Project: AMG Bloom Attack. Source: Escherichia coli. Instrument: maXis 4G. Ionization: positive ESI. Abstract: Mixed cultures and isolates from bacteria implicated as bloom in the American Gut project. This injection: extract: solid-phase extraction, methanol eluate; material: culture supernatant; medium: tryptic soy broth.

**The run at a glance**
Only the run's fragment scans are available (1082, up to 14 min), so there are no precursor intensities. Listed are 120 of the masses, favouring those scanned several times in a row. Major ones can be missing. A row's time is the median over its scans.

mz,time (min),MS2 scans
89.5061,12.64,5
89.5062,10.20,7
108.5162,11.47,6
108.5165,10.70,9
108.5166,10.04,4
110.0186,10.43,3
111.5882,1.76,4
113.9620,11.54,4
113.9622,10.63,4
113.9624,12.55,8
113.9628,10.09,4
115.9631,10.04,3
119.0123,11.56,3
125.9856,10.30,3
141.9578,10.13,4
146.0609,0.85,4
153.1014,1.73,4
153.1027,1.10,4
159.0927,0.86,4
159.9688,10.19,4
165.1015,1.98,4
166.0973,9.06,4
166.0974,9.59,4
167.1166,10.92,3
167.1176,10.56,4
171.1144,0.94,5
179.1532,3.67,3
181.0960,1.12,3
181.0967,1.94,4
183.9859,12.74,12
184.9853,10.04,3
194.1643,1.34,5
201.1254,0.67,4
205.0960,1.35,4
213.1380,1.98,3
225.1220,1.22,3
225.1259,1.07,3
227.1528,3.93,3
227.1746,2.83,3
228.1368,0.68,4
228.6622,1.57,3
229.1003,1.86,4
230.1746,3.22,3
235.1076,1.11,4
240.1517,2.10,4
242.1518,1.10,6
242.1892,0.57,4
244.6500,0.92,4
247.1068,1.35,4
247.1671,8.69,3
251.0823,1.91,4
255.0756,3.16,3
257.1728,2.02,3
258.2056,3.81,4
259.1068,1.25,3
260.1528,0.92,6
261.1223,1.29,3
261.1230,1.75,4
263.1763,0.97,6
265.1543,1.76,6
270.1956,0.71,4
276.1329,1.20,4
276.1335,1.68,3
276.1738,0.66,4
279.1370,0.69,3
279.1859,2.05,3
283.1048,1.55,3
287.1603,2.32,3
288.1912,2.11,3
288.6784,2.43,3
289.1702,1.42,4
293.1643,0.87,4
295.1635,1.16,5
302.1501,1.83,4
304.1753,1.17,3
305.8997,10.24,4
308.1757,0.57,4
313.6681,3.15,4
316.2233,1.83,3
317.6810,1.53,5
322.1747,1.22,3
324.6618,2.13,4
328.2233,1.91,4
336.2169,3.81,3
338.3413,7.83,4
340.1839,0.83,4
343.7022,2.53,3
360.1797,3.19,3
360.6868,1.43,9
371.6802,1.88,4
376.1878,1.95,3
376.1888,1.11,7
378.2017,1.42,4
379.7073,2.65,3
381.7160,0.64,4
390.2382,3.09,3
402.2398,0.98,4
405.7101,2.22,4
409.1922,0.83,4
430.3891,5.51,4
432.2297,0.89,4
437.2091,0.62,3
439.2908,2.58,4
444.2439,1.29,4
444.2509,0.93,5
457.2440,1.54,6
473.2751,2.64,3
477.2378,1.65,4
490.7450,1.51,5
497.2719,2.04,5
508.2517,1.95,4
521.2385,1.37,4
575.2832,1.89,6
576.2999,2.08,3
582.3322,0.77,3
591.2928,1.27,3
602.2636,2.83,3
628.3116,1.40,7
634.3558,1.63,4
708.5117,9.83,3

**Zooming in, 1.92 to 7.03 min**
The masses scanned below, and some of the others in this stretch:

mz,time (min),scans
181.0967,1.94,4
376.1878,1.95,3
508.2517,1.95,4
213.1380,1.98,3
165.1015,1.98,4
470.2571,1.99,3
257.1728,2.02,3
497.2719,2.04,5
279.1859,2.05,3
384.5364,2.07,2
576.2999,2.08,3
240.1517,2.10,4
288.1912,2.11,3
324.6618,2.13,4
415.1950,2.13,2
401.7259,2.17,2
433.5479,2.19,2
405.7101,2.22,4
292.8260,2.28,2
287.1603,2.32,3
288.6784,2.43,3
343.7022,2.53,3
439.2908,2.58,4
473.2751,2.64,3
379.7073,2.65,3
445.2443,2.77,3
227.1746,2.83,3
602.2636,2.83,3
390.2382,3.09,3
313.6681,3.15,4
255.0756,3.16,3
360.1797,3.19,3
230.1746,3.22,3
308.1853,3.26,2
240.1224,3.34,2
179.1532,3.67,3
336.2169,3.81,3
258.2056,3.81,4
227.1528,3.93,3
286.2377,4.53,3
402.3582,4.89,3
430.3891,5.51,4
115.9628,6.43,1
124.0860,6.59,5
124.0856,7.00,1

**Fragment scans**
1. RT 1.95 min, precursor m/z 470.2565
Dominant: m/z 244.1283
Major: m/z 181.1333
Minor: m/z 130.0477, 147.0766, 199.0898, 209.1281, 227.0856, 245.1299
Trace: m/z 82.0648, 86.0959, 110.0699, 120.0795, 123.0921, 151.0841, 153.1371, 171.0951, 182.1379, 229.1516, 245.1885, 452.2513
Best ion formula, uncertain: C21H36N5O7+. Another ion of the same compound would help confirm this. Confidence 0.61.
Peaks: 452.2513 C21H34N5O6+ (H2O lost) | 245.1885 C17H25O+ | 244.1283 C10H18N3O4+ | 209.1281 C11H17N2O2+ | 181.1333 C10H17N2O+ | 153.1371 C9H17N2+ | 147.0766 C5H11N2O3+ | 123.0921 C7H11N2+ | 120.0795 C8H10N+ | 110.0699 C5H8N3+ | 86.0959 C5H12N+ | 82.0648 C5H8N+

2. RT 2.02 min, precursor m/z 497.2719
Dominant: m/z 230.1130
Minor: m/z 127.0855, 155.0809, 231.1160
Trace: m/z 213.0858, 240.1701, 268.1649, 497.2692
[M+H]+ of C22H36N6O7; a weak lead is CCC(C)C(NC(=O)C1CCCN1C(=O)CN)C(=O)N1CCCC1C(=O)NC(CC(N)=O)C(=O)O or something close to it. Confidence 0.52. Likely class: Polypeptides.
Peaks: 497.2692 C22H37N6O7+ precursor | 240.1701 C12H22N3O2+ | 230.1130 C9H16N3O4+ | 155.0809 C7H11N2O2+ | 127.0855 C6H11N2O+

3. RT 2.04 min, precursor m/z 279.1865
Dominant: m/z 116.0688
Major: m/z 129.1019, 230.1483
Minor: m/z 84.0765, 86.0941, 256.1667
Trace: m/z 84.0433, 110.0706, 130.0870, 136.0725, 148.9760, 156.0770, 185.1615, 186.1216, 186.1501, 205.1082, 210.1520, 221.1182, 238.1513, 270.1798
Low-mass fragments fit 130.0870 C6H12NO2+. Formula: undetermined. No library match.

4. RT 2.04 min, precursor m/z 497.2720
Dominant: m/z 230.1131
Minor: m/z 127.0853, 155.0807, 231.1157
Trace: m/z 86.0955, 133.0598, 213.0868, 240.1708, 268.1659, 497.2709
[M+H]+ of C22H36N6O7; a weak lead is CCC(C)C(NC(=O)C1CCCN1C(=O)CN)C(=O)N1CCCC1C(=O)NC(CC(N)=O)C(=O)O or something close to it. Confidence 0.52. Likely class: Polypeptides.
Peaks: 497.2709 C22H37N6O7+ precursor | 230.1131 C9H16N3O4+ | 155.0807 C7H11N2O2+ | 133.0598 C4H9N2O3+ | 127.0853 C6H11N2O+ | 86.0955 C5H12N+

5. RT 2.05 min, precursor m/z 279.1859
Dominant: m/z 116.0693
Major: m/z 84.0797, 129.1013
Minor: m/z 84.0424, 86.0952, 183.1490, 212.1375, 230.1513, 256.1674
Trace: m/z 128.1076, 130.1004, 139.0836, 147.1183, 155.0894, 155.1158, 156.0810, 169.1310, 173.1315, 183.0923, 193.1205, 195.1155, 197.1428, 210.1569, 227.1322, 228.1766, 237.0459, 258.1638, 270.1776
Low-mass fragments fit 128.1076 C7H14NO+, 116.0693 C5H10NO2+, 86.0952 C5H12N+, 84.0797 C5H10N+. Often a marker: 86.0952 (leucine or isoleucine immonium), 84.0797 (lysine or pipecolate immonium); isomers are possible. Formula: undetermined. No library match.

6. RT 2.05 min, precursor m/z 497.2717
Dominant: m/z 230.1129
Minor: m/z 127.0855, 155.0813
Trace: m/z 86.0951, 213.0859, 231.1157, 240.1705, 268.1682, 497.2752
[M+H]+ of C22H36N6O7; a weak lead is CCC(C)C(NC(=O)C1CCCN1C(=O)CN)C(=O)N1CCCC1C(=O)NC(CC(N)=O)C(=O)O or something close to it. Confidence 0.52.
Peaks: 268.1682 C18H22NO+ | 230.1129 C9H16N3O4+ | 155.0813 C7H11N2O2+ | 127.0855 C6H11N2O+ | 86.0951 C5H12N+

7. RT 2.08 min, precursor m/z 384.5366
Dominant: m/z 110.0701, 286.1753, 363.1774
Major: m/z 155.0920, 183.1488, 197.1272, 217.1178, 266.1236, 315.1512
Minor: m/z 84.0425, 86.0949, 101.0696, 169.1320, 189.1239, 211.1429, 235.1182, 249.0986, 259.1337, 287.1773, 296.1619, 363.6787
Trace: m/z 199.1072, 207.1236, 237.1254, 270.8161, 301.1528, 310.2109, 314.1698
Low-mass fragments fit 101.0696 C4H9N2O+, 86.0949 C5H12N+. Often a marker: 86.0949 (leucine or isoleucine immonium); isomers are possible. Formula: undetermined. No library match.

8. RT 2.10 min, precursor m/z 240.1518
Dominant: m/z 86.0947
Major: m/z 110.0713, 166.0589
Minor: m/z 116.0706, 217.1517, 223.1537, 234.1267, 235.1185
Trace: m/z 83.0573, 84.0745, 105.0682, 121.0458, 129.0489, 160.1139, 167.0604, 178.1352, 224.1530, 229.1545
Low-mass fragments fit 86.0947 C5H12N+. Often a marker: 86.0947 (leucine or isoleucine immonium); isomers are possible. Formula: undetermined. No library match.

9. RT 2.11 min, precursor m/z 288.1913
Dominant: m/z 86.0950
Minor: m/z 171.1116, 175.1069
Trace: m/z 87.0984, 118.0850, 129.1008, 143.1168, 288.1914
[M+H]+ of C13H25N3O4; a weak lead is Ile-Gly-Val, CCC(C)C(N)C(=O)NCC(=O)NC(C(=O)O)C(C)C or something close to it. Confidence 0.56. Likely class: Polypeptides.
Peaks: 288.1914 C13H26N3O4+ precursor | 175.1069 C7H15N2O3+ | 171.1116 C8H15N2O2+ | 143.1168 C7H15N2O+ | 129.1008 C6H13N2O+ | 118.0850 C5H12NO2+ | 86.0950 C5H12N+

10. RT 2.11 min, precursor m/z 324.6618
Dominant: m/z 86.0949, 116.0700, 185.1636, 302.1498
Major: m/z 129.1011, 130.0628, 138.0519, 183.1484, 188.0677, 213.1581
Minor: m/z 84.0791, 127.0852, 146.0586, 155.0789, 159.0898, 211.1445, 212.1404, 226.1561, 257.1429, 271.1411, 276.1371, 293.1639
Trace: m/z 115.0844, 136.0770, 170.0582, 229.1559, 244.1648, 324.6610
Low-mass fragments fit 116.0700 C5H10NO2+, 115.0844 C5H11N2O+, 86.0949 C5H12N+, 84.0791 C5H10N+. Often a marker: 86.0949 (leucine or isoleucine immonium), 84.0791 (lysine or pipecolate immonium); isomers are possible. Formula: undetermined. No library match.

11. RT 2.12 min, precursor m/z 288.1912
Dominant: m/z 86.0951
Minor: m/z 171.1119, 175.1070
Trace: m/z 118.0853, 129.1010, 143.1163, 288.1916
[M+H]+ of C13H25N3O4; a weak lead is Ile-Gly-Val, CCC(C)C(N)C(=O)NCC(=O)NC(C(=O)O)C(C)C or something close to it. Confidence 0.56.
Peaks: 288.1916 C13H26N3O4+ precursor | 175.1070 C7H15N2O3+ | 171.1119 C8H15N2O2+ | 143.1163 C7H15N2O+ | 129.1010 C6H13N2O+ | 118.0853 C5H12NO2+ | 86.0951 C5H12N+

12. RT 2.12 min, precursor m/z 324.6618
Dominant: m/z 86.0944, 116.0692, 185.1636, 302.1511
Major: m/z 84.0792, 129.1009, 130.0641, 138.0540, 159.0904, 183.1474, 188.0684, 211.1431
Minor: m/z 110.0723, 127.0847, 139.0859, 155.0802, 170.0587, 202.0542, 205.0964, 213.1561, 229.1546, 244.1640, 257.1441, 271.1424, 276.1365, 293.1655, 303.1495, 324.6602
Low-mass fragments fit 116.0692 C5H10NO2+, 86.0944 C5H12N+, 84.0792 C5H10N+. Often a marker: 86.0944 (leucine or isoleucine immonium), 84.0792 (lysine or pipecolate immonium); isomers are possible. Formula: undetermined. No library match.

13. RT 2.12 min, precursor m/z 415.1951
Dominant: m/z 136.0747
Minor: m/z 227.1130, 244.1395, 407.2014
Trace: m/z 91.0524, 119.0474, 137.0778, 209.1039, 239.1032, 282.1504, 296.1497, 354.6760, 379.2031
Best ion formula, uncertain: C19H28N4NaO5+. Another ion of the same compound would help confirm this. Confidence 0.52.
Peaks: 244.1395 C12H19N3NaO+ | 136.0747 C8H10NO+

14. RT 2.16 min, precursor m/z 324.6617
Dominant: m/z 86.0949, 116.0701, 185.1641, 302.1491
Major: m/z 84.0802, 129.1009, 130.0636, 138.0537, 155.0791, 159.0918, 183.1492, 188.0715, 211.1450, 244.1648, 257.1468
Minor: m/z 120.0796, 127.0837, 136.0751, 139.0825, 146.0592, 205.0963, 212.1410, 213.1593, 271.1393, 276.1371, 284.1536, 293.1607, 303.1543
Low-mass fragments fit 116.0701 C5H10NO2+, 86.0949 C5H12N+, 84.0802 C5H10N+. Often a marker: 86.0949 (leucine or isoleucine immonium), 84.0802 (lysine or pipecolate immonium); isomers are possible. Formula: undetermined. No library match.

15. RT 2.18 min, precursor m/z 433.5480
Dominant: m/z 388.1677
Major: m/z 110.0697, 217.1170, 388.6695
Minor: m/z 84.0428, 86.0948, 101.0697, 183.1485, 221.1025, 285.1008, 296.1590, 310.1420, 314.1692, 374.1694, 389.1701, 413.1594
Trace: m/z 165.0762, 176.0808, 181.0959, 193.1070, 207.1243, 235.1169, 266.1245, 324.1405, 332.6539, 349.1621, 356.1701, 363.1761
Low-mass fragments fit 101.0697 C4H9N2O+, 86.0948 C5H12N+. Often a marker: 86.0948 (leucine or isoleucine immonium); isomers are possible. Formula: undetermined. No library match.

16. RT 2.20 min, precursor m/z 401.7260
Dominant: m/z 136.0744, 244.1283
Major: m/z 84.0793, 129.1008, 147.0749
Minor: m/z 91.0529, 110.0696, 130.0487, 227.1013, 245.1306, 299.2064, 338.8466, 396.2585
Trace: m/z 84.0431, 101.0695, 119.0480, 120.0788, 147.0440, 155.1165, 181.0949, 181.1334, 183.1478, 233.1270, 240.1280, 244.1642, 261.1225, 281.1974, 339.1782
Low-mass fragments fit 101.0695 C4H9N2O+, 84.0793 C5H10N+. Often a marker: 84.0793 (lysine or pipecolate immonium); isomers are possible. Formula: undetermined. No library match.

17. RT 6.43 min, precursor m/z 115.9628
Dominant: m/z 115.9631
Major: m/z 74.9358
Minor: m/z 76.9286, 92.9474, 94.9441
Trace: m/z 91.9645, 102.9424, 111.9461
Likely inorganic or metal-containing ion. A better scan would help confirm this. Confidence 0.77.

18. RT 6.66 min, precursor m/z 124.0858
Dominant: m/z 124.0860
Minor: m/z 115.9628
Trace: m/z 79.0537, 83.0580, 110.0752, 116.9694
Best ion formula, uncertain: C6H10N3+. A better scan would help confirm this.

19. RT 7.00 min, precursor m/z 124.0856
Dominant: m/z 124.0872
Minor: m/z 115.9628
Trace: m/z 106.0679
The ion is C6H10N3+. A better scan would help confirm this.

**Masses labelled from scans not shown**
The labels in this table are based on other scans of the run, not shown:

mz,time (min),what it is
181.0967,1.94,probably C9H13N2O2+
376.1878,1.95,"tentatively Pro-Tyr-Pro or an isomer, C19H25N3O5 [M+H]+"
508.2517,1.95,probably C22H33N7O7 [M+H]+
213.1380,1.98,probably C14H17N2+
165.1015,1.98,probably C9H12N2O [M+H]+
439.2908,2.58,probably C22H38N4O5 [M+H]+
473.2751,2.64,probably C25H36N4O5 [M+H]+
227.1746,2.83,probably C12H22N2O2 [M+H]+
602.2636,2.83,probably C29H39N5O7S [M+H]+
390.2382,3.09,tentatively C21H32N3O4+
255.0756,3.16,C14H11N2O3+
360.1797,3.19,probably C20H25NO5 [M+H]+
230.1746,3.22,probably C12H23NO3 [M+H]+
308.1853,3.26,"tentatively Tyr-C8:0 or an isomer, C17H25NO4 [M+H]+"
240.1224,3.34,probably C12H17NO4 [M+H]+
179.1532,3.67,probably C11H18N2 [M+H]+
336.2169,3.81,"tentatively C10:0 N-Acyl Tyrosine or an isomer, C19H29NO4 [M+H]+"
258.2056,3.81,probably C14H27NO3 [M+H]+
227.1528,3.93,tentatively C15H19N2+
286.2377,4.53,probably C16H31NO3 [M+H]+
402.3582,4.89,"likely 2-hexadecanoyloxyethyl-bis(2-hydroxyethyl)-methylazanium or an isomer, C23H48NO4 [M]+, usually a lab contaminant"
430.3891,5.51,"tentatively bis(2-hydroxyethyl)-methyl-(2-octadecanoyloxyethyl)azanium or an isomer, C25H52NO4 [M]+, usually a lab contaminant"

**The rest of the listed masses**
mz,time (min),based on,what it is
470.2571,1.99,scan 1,tentatively C21H36N5O7+
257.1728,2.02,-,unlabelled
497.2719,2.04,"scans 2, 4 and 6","tentatively CCC(C)C(NC(=O)C1CCCN1C(=O)CN)C(=O)N1CCCC1C(=O)NC(CC(N)=O)C(=O)O or an isomer, C22H36N6O7 [M+H]+"
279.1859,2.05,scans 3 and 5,unlabelled
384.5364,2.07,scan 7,unlabelled
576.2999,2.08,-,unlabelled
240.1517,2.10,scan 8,unlabelled
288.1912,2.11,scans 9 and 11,"tentatively Ile-Gly-Val or an isomer, C13H25N3O4 [M+H]+"
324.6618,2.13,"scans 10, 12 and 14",unlabelled
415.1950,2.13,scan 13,tentatively C19H28N4NaO5+
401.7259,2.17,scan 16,unlabelled
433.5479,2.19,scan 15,unlabelled
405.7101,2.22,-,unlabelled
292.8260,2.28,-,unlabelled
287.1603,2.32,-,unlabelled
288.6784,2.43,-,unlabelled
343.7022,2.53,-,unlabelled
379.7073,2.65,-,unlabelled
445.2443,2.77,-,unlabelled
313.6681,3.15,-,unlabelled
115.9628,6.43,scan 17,probably an inorganic or metal-containing ion
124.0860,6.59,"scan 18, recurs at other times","tentatively C6H10N3+ (perhaps background, or a peak's tail)"
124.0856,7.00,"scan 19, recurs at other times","probably C6H10N3+ (perhaps background, or a peak's tail)"